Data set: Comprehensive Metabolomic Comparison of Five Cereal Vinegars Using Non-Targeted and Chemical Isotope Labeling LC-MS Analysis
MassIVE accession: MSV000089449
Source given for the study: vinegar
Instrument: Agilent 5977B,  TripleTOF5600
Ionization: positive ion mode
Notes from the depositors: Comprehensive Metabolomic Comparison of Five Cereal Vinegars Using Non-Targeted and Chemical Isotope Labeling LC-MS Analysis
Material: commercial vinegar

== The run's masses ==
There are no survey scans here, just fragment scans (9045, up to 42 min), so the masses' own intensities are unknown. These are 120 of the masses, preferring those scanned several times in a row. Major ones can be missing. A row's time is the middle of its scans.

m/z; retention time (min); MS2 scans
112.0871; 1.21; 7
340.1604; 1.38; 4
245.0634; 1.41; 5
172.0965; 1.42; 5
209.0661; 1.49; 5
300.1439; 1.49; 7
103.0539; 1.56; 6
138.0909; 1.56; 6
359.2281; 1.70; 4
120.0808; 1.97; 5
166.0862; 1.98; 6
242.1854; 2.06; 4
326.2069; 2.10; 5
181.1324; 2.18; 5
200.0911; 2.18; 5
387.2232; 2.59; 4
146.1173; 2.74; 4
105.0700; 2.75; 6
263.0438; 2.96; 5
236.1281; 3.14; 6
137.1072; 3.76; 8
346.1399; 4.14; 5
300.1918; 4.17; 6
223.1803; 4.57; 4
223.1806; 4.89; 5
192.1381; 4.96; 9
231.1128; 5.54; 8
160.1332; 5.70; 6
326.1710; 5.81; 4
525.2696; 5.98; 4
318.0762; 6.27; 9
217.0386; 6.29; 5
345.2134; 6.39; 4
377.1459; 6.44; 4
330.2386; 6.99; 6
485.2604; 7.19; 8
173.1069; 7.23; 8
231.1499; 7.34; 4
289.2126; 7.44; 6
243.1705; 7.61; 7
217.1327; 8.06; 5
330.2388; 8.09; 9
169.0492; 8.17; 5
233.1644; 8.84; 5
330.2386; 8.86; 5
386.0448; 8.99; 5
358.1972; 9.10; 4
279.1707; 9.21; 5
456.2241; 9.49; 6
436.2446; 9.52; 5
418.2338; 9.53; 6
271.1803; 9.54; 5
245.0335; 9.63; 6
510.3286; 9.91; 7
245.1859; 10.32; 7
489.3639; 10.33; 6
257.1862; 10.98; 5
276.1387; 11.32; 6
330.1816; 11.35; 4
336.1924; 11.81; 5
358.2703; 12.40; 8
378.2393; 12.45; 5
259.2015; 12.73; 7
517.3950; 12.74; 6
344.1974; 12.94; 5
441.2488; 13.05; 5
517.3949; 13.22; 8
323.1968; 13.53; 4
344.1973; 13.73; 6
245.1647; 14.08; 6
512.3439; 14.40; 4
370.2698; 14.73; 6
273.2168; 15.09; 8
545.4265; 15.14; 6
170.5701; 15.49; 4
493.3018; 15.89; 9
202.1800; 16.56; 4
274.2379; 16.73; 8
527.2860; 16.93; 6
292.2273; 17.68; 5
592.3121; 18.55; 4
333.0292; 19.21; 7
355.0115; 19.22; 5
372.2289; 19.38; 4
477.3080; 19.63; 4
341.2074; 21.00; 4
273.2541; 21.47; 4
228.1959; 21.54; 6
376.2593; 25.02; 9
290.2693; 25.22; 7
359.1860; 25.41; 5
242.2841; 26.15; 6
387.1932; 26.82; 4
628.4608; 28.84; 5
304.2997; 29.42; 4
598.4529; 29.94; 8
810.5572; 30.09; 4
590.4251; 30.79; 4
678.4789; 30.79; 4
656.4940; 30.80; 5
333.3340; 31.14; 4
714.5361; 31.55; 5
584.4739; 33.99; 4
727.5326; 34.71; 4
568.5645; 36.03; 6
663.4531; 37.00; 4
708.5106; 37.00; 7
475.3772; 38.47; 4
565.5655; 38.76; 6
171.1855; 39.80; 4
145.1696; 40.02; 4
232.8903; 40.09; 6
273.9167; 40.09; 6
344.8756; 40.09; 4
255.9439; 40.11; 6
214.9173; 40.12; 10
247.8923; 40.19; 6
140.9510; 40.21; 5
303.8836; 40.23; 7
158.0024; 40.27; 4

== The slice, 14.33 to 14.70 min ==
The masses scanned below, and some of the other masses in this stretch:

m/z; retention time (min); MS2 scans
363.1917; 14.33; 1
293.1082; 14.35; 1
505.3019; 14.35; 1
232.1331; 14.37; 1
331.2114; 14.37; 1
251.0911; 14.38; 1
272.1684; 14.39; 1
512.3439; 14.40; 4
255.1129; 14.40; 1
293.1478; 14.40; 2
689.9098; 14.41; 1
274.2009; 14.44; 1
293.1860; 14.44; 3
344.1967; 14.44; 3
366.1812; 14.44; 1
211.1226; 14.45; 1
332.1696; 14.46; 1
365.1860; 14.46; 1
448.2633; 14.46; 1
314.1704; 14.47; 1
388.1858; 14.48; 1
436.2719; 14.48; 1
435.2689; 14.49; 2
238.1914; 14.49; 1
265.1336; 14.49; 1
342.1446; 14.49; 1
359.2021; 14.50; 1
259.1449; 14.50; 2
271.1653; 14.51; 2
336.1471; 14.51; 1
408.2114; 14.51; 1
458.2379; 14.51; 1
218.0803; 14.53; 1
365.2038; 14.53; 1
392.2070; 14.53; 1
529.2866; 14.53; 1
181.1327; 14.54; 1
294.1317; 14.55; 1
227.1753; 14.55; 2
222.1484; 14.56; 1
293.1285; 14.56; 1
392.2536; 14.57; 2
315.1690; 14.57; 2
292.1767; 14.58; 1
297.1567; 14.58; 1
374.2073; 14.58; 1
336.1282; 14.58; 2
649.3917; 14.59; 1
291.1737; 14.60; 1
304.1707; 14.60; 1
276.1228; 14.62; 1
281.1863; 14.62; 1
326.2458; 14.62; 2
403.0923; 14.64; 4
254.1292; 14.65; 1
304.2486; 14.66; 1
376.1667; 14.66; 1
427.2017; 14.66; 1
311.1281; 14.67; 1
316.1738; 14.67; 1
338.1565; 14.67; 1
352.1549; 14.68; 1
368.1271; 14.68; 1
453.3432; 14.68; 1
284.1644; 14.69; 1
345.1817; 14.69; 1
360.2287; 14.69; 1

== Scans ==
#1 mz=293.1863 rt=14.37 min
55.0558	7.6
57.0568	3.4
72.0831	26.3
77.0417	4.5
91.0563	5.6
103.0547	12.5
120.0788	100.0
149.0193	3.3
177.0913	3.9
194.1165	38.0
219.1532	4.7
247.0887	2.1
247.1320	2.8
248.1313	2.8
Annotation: Likely CCOC(=O)C(Cc1ccccc1)NC(=O)C(N)C(C)C or a close isomer (C16H24N2O3, [M+H]+). (p = 0.74). Class: Carboxylic acids and derivatives.
Peak formulas, by exact mass:
- 103.0547: C8H7+
- 194.1165: C11H16NO2+

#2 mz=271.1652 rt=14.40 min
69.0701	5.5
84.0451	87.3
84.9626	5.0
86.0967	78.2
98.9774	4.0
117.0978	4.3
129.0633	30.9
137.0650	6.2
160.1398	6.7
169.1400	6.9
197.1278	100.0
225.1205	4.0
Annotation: C13H23N2O4+; most likely C13H22N2O4 as [M+H]+. No structure assigned. (p = 0.88). Class: Carboxylic acids and derivatives.
Peak formulas, by exact mass:
- 69.0701: C5H9+
- 84.0451: C4H6NO+
- 86.0967: C5H12N+
- 197.1278: C10H17N2O2+
Structure candidates for C13H22N2O4 [M+H]+, most likely first:
- CCOC(=O)C(NC(=O)C1CCC(=O)N1)C(C)CC (in silico) 0.21
- other 0.79

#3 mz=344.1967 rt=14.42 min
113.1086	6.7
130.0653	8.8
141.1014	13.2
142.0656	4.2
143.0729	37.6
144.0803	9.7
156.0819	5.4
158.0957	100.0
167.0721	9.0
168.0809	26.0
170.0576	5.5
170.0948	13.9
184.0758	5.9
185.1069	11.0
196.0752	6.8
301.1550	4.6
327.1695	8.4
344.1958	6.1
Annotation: C19H26N3O3+; most likely C19H25N3O3 as [M+H]+. No structure assigned. (p = 1.00).
Peak formulas, by exact mass:
- 113.1086: C6H13N2+
- 130.0653: C9H8N+
- 141.1014: C7H13N2O+
- 142.0656: C10H8N+
- 143.0729: C10H9N+•
- 144.0803: C10H10N+
- 156.0819: C11H10N+
- 158.0957: C11H12N+
- 168.0809: C12H10N+
- 170.0576: C6H8N3O3+
- 184.0758: C12H10NO+
- 185.1069: C12H13N2+
- 196.0752: C13H10NO+
- 301.1550: C17H21N2O3+
- 327.1695: C19H23N2O3+
- 344.1958: precursor
Structure candidates for C19H25N3O3 [M+H]+, most likely first:
- CC(C)CC(NC(=O)C1Cc2c([nH]c3ccccc23)C(C)N1)C(=O)O (in silico) 0.08
- CCC(C)C(NC(=O)C1Cc2c([nH]c3ccccc23)C(C)N1)C(=O)O (in silico) 0.05
- other 0.87

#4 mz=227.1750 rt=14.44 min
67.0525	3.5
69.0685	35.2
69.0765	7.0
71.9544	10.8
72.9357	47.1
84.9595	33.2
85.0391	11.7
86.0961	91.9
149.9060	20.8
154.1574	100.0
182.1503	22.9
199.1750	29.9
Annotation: C12H23N2O2+; most likely C12H22N2O2 as [M+H]+. No structure assigned. Some main peaks are unassigned, so the spectrum may be mixed.

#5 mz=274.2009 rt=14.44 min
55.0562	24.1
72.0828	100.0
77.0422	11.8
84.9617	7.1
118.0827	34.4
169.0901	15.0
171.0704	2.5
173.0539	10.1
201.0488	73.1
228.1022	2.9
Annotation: Ion formula C14H28NO4+; adduct and structure open. Some main peaks are unassigned, so the spectrum may be mixed.

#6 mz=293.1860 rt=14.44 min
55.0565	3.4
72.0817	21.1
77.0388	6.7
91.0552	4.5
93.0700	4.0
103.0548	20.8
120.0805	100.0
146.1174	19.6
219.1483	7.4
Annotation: C16H25N2O3+; most likely C16H24N2O3 as [M+H]+. No structure assigned. (p = 0.99). Class: Carboxylic acids and derivatives.
Peak formulas, by exact mass:
- 72.0817: C4H10N+
- 77.0388: C6H5+
- 91.0552: C7H7+
- 93.0700: C7H9+
- 103.0548: C8H7+
- 120.0805: C8H10N+
- 146.1174: C7H16NO2+
- 219.1483: C13H19N2O+
Structure candidates for C16H24N2O3 [M+H]+, most likely first:
- CCOC(=O)C(NC(=O)C(N)Cc1ccccc1)C(C)C (in silico) 0.14
- other 0.86

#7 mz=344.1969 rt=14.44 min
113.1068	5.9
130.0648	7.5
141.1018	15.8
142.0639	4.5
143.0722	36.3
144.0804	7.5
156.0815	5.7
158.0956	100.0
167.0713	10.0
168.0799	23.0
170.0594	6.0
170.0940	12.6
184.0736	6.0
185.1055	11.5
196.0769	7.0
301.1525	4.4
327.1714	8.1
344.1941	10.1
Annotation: C19H26N3O3+; most likely C19H25N3O3 as [M+H]+. No structure assigned. (p = 1.00).
Peak formulas, by exact mass:
- 113.1068: C6H13N2+
- 130.0648: C9H8N+
- 141.1018: C7H13N2O+
- 143.0722: C10H9N+•
- 144.0804: C10H10N+
- 156.0815: C11H10N+
- 158.0956: C11H12N+
- 167.0713: C9H11O3+
- 168.0799: C12H10N+
- 170.0594: C11H8NO+
- 196.0769: C13H10NO+
- 327.1714: C19H23N2O3+
- 344.1941: precursor
Structure candidates for C19H25N3O3 [M+H]+, most likely first:
- CC(C)CC(NC(=O)C1Cc2c([nH]c3ccccc23)C(C)N1)C(=O)O (in silico) 0.08
- CCC(C)C(NC(=O)C1Cc2c([nH]c3ccccc23)C(C)N1)C(=O)O (in silico) 0.05
- other 0.87

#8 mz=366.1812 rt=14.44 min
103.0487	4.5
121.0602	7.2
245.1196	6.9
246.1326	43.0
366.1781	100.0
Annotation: Comes out with scan 3, and together they fit one molecule, C19H25N3O3, as [M+H]+ there and [M+Na]+ here. So this ion is probably C19H25N3NaO3+.
Peak formulas, by exact mass:
- 121.0602: C3H9N2O3+
- 246.1326: C12H19N2NaO2+•
- 366.1781: precursor

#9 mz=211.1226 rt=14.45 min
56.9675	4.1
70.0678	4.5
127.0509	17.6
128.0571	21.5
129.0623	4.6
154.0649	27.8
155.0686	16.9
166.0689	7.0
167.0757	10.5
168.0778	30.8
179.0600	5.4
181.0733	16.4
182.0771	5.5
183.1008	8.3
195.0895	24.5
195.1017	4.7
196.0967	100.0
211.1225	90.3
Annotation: C14H15N2+; most likely C14H14N2 as [M+H]+. No structure assigned. Some main peaks are unassigned, so the spectrum may be mixed.

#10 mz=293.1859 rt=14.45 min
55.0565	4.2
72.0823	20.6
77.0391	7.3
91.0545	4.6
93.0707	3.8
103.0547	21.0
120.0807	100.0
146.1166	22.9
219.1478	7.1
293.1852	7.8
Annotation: C16H25N2O3+; most likely C16H24N2O3 as [M+H]+. No structure assigned. (p = 0.99). Class: Carboxylic acids and derivatives.
Peak formulas, by exact mass:
- 77.0391: C6H5+
- 91.0545: C7H7+
- 103.0547: C8H7+
- 120.0807: C8H10N+
- 293.1852: precursor
Structure candidates for C16H24N2O3 [M+H]+, most likely first:
- CCOC(=O)C(NC(=O)C(N)Cc1ccccc1)C(C)C (in silico) 0.14
- other 0.86

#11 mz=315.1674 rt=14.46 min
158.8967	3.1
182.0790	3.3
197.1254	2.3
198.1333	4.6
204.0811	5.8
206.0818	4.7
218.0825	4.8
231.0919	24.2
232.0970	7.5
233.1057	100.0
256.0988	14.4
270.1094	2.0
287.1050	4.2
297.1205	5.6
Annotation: Best ion formula, uncertain: C16H24N2NaO3+. (p = 0.64).
Peak formulas, by exact mass:
- 206.0818: C11H12NO3+
- 218.0825: C12H12NO3+

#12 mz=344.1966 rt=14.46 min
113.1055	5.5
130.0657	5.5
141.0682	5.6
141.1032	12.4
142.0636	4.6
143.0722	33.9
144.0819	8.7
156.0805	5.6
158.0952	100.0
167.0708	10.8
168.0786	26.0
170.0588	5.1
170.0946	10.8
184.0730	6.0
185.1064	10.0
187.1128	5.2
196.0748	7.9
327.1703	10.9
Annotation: C19H26N3O3+; most likely C19H25N3O3 as [M+H]+. No structure assigned. (p = 0.99).
Peak formulas, by exact mass:
- 130.0657: C9H8N+
- 141.1032: C7H13N2O+
- 143.0722: C10H9N+•
- 144.0819: C10H10N+
- 156.0805: C11H10N+
- 167.0708: C9H11O3+
- 168.0786: C9H12O3+•
- 185.1064: C12H13N2+
- 187.1128: C13H15O+
- 196.0748: C13H10NO+
- 327.1703: C19H23N2O3+
Structure candidates for C19H25N3O3 [M+H]+, most likely first:
- CC(C)CC(NC(=O)C1Cc2c([nH]c3ccccc23)C(C)N1)C(=O)O (in silico) 0.08
- CCC(C)C(NC(=O)C1Cc2c([nH]c3ccccc23)C(C)N1)C(=O)O (in silico) 0.05
- other 0.87

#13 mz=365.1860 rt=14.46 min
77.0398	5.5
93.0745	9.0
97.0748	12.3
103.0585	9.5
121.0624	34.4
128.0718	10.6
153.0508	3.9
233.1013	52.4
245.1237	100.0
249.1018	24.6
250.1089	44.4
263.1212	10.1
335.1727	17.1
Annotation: Fragments with one fitting formula: 128.0718 C6H10NO2+, 77.0398 C6H5+.

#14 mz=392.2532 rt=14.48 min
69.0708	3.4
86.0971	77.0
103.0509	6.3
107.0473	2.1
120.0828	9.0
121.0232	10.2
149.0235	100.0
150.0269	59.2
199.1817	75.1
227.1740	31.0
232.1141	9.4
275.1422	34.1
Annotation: Tentatively Leu-Leu-Phe, CC(C)CC(N)C(=O)NC(CC(C)C)C(=O)NC(Cc1ccccc1)C(=O)O or a related isomer (C21H33N3O4, [M+H]+). (p = 0.52). Class: Polypeptides.
Peak formulas, by exact mass:
- 86.0971: C5H12N+
- 103.0509: C3H7N2O2+
- 149.0235: C8H5O3+
- 199.1817: C11H23N2O+
Structure candidates for C21H33N3O4 [M+H]+, most likely first:
- Leu-Leu-Phe, CC(C)CC(N)C(=O)NC(CC(C)C)C(=O)NC(Cc1ccccc1)C(=O)O 0.11
- Leu-Ile-Phe, CCC(C)C(NC(=O)C(N)CC(C)C)C(=O)NC(Cc1ccccc1)C(=O)O 0.10
- Ile-Leu-Phe, CCC(C)C(N)C(=O)NC(CC(C)C)C(=O)NC(Cc1ccccc1)C(=O)O 0.06
- Ile-Ile-Phe, CCC(C)C(N)C(=O)NC(C(=O)NC(Cc1ccccc1)C(=O)O)C(C)CC 0.06
- other 0.67

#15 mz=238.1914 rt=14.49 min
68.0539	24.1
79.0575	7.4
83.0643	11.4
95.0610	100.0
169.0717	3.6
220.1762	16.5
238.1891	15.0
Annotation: C13H24N3O+; most likely C13H23N3O as [M+H]+. No structure assigned. (p = 0.96).
Peak formulas, by exact mass:
- 95.0610: C5H7N2+
- 238.1891: precursor

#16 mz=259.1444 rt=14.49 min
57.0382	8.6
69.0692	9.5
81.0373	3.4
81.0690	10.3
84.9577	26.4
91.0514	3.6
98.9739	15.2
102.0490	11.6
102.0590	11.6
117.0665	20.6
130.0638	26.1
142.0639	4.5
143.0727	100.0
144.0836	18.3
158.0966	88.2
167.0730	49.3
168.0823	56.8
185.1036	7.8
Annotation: Best ion formula, uncertain: C15H19N2O2+. (p = 0.56).
Peak formulas, by exact mass:
- 69.0692: C5H9+
- 81.0690: C6H9+
- 117.0665: C4H9N2O2+
- 143.0727: C10H9N+•
- 158.0966: C11H12N+
- 167.0730: C12H9N+•
Structure candidates for C15H18N2O2 [M+H]+, most likely first:
- CCOC(=O)C1Cc2c([nH]c3ccccc23)C(C)N1 0.37
- other 0.63

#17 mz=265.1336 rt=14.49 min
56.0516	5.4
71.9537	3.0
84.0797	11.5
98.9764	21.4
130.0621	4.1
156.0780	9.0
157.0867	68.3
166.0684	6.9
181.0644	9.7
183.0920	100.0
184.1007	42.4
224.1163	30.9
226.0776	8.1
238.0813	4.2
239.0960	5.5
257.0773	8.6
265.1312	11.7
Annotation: C17H17N2O+; most likely C17H16N2O as [M+H]+. No structure assigned. (p = 0.81).
Peak formulas, by exact mass:
- 181.0644: C13H9O+
- 183.0920: C12H11N2+
- 184.1007: C12H12N2+•
- 265.1312: precursor

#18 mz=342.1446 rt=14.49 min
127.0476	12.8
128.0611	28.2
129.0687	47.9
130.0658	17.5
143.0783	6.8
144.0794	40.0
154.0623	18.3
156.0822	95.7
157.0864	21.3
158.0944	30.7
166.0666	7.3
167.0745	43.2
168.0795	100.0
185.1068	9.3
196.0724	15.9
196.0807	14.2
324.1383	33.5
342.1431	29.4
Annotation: Fragments with one fitting formula: 156.0822 C11H10N+, 130.0658 C9H8N+.

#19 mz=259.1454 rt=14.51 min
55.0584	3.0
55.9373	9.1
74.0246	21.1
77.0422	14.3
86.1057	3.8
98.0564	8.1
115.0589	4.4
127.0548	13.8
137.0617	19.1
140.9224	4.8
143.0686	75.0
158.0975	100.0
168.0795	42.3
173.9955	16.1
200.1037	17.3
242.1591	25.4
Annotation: Fragments with one fitting formula: 158.0975 C11H12N+, 127.0548 C10H7+, 74.0246 C2H4NO2+.

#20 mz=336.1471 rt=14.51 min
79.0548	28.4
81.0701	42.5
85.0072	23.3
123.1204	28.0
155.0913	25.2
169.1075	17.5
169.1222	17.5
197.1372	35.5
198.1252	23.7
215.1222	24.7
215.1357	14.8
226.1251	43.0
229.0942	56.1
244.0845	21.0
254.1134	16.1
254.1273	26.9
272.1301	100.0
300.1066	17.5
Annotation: Fragments with one fitting formula: 81.0701 C6H9+, 79.0548 C6H7+.

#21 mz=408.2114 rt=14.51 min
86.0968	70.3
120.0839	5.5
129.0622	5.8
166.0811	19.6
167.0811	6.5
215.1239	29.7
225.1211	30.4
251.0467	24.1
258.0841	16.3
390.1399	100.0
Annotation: Best ion formula, uncertain: C20H30N3O6+. This spectrum alone may not be enough to confirm it.

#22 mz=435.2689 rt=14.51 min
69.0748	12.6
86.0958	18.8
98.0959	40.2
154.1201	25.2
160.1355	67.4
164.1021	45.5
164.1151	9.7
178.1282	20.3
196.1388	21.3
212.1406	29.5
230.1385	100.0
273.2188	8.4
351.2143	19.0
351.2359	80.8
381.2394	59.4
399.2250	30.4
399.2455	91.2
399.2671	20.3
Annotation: Losses from the precursor: 3 H2O to 381.2394. Fragments with one fitting formula: 98.0959 C6H12N+, 86.0958 C5H12N+.

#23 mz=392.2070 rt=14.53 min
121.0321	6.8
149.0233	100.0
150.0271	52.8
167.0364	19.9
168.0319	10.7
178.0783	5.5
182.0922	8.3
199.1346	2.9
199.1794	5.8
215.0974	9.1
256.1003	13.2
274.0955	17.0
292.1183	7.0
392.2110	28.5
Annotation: Best ion formula, uncertain: C22H26N5O2+. This spectrum alone may not be enough to confirm it. (p = 0.75).
Peak formulas, by exact mass:
- 182.0922: C8H12N3O2+
- 256.1003: C18H12N2+•
- 292.1183: C16H14N5O+
- 392.2110: precursor
Structure candidates for C22H25N5O2 [M+H]+, most likely first:
- Roquefortine D, C=CC(C)(C)C12CC3C(=O)NC(Cc4cnc[nH]4)C(=O)N3C1Nc1ccccc12 0.39
- CC(C)=CCC12CC3C(=O)NC(Cc4cnc[nH]4)C(=O)N3C1Nc1ccccc12 0.08
- CC(C)=CCc1[nH]c2ccccc2c1CC1NC(=O)C(Cc2cnc[nH]2)NC1=O 0.04
- other 0.49

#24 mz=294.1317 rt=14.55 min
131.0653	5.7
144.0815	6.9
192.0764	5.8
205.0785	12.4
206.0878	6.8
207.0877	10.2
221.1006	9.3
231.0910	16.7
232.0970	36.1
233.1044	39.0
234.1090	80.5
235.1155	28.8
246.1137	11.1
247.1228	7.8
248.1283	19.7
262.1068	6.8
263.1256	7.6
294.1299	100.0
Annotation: Best ion formula, uncertain: C18H17N2O2+. What was isolated is the M+1 isotope of that ion.

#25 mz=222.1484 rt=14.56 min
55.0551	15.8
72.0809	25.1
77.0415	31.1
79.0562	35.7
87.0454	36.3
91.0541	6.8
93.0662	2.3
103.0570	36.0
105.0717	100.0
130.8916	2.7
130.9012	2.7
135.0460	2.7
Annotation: Ion formula C13H20NO2+; adduct and structure open. Some main peaks are unassigned, so the spectrum may be mixed.

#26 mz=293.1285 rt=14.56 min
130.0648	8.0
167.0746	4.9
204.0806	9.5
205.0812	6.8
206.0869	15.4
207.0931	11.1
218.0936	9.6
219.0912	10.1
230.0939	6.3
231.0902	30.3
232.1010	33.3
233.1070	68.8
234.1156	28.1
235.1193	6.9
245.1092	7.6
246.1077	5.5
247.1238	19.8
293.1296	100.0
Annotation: C18H17N2O2+; most likely C18H16N2O2 as [M+H]+. No structure assigned. (p = 0.94).
Peak formulas, by exact mass:
- 130.0648: C9H8N+
- 204.0806: C15H10N+
- 207.0931: C14H11N2+
- 219.0912: C15H11N2+
- 232.1010: C16H12N2+•
- 233.1070: C16H13N2+
- 234.1156: C16H14N2+•
- 245.1092: C17H13N2+
- 247.1238: C17H15N2+
- 293.1296: precursor

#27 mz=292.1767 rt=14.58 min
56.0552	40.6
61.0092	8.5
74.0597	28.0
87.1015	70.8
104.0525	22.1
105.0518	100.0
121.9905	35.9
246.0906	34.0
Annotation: Ion formula C13H27N2O3S+; adduct and structure open. What was isolated is the M+1 isotope of that ion.

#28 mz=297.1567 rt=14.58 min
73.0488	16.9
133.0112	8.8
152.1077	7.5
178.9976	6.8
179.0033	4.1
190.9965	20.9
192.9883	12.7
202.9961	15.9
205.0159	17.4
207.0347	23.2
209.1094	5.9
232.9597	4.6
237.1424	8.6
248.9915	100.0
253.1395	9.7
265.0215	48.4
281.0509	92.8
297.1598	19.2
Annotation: Reads as siloxane background ion. (p = 0.95)

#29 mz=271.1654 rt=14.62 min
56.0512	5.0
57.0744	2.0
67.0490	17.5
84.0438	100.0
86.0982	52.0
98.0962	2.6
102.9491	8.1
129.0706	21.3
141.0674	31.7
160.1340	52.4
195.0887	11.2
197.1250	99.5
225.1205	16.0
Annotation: Fragments with one fitting formula: 160.1340 C8H18NO2+.

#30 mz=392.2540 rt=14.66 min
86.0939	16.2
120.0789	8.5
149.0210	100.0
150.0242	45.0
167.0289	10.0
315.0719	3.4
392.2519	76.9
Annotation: Ion formula C21H34N3O4+; adduct and structure open. A better scan would help confirm this.

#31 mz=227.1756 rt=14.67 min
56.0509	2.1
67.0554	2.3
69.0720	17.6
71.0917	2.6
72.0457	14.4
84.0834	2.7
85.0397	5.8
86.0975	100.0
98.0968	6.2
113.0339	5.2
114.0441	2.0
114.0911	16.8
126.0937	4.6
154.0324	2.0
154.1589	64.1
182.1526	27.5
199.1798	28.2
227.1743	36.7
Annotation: C12H23N2O2+; most likely C12H22N2O2 as [M+H]+. No structure assigned. (p = 0.97). Class: Carboxylic acids and derivatives.
Peak formulas, by exact mass:
- 85.0397: C3H5N2O+
- 86.0975: C5H12N+
- 98.0968: C6H12N+
- 113.0339: C4H5N2O2+
- 114.0911: C6H12NO+
- 154.1589: C10H20N+
- 199.1798: C11H23N2O+
- 227.1743: precursor
Structure candidates for C12H22N2O2 [M+H]+, most likely first:
- Cyclo(L-leucyl-leucyl), CC(C)CC1NC(=O)C(CC(C)C)NC1=O 0.51
- Cyclo-(Leu-Ile), CCC(C)C1N=C(O)C(CC(C)C)N=C1O 0.04
- other 0.45

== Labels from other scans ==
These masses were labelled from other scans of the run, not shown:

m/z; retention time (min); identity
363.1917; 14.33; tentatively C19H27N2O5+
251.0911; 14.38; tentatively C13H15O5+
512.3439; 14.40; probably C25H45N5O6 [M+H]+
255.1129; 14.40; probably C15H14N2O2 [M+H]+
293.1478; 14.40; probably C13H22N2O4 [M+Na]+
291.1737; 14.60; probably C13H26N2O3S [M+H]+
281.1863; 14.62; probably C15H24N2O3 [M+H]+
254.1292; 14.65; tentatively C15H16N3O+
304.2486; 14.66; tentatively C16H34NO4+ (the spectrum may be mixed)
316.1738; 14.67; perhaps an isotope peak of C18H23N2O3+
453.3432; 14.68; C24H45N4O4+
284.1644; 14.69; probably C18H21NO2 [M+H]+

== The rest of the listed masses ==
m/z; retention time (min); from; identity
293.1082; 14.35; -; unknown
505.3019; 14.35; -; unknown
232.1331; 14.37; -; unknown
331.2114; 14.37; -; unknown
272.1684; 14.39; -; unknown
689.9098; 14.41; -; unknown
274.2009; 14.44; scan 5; probably C14H28NO4+ (the spectrum may be mixed)
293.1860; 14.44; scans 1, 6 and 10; likely CCOC(=O)C(Cc1ccccc1)NC(=O)C(N)C(C)C or an isomer, C16H24N2O3 [M+H]+
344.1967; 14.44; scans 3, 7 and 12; probably C19H25N3O3 [M+H]+
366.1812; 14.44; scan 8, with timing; probably [M+Na]+ of the molecule that gives 344.1967 (C19H25N3O3)
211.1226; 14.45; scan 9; probably C14H14N2 [M+H]+ (the spectrum may be mixed)
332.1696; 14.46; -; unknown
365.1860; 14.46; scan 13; unknown
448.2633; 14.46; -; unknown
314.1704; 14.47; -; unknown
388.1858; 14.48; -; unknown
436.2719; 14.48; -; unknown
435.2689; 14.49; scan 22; unknown
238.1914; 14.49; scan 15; probably C13H23N3O [M+H]+
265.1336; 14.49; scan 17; probably C17H16N2O [M+H]+
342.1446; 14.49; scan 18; unknown
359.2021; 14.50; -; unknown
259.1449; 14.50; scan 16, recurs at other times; tentatively C15H19N2O2+ (perhaps background, or a peak's tail)
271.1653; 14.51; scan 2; probably C13H22N2O4 [M+H]+
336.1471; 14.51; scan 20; unknown
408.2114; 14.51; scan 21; tentatively C20H30N3O6+
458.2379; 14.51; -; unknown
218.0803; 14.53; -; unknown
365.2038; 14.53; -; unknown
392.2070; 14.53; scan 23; tentatively C22H26N5O2+
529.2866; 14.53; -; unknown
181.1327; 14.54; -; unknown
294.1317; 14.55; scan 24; perhaps an isotope peak of C18H17N2O2+
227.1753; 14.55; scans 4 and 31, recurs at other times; probably C12H22N2O2 [M+H]+ (the spectrum may be mixed) (perhaps background, or a peak's tail)
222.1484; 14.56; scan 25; probably C13H20NO2+ (the spectrum may be mixed)
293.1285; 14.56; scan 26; probably C18H16N2O2 [M+H]+
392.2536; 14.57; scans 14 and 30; tentatively Leu-Leu-Phe or an isomer, C21H33N3O4 [M+H]+
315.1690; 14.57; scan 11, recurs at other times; tentatively C16H24N2NaO3+ (perhaps background, or a peak's tail)
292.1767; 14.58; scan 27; perhaps an isotope peak of C13H27N2O3S+
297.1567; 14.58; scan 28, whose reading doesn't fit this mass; unknown
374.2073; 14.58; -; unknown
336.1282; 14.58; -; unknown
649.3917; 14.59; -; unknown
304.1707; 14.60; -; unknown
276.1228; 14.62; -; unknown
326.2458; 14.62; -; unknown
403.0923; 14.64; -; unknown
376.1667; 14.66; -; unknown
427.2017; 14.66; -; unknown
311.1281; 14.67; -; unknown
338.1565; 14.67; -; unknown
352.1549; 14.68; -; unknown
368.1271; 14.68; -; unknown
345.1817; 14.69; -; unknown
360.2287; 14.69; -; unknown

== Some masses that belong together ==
- At 14.44 min, 2 masses probably come from one molecule, C19H25N3O3: 344.1967 [M+H]+ and 366.1812 [M+Na]+.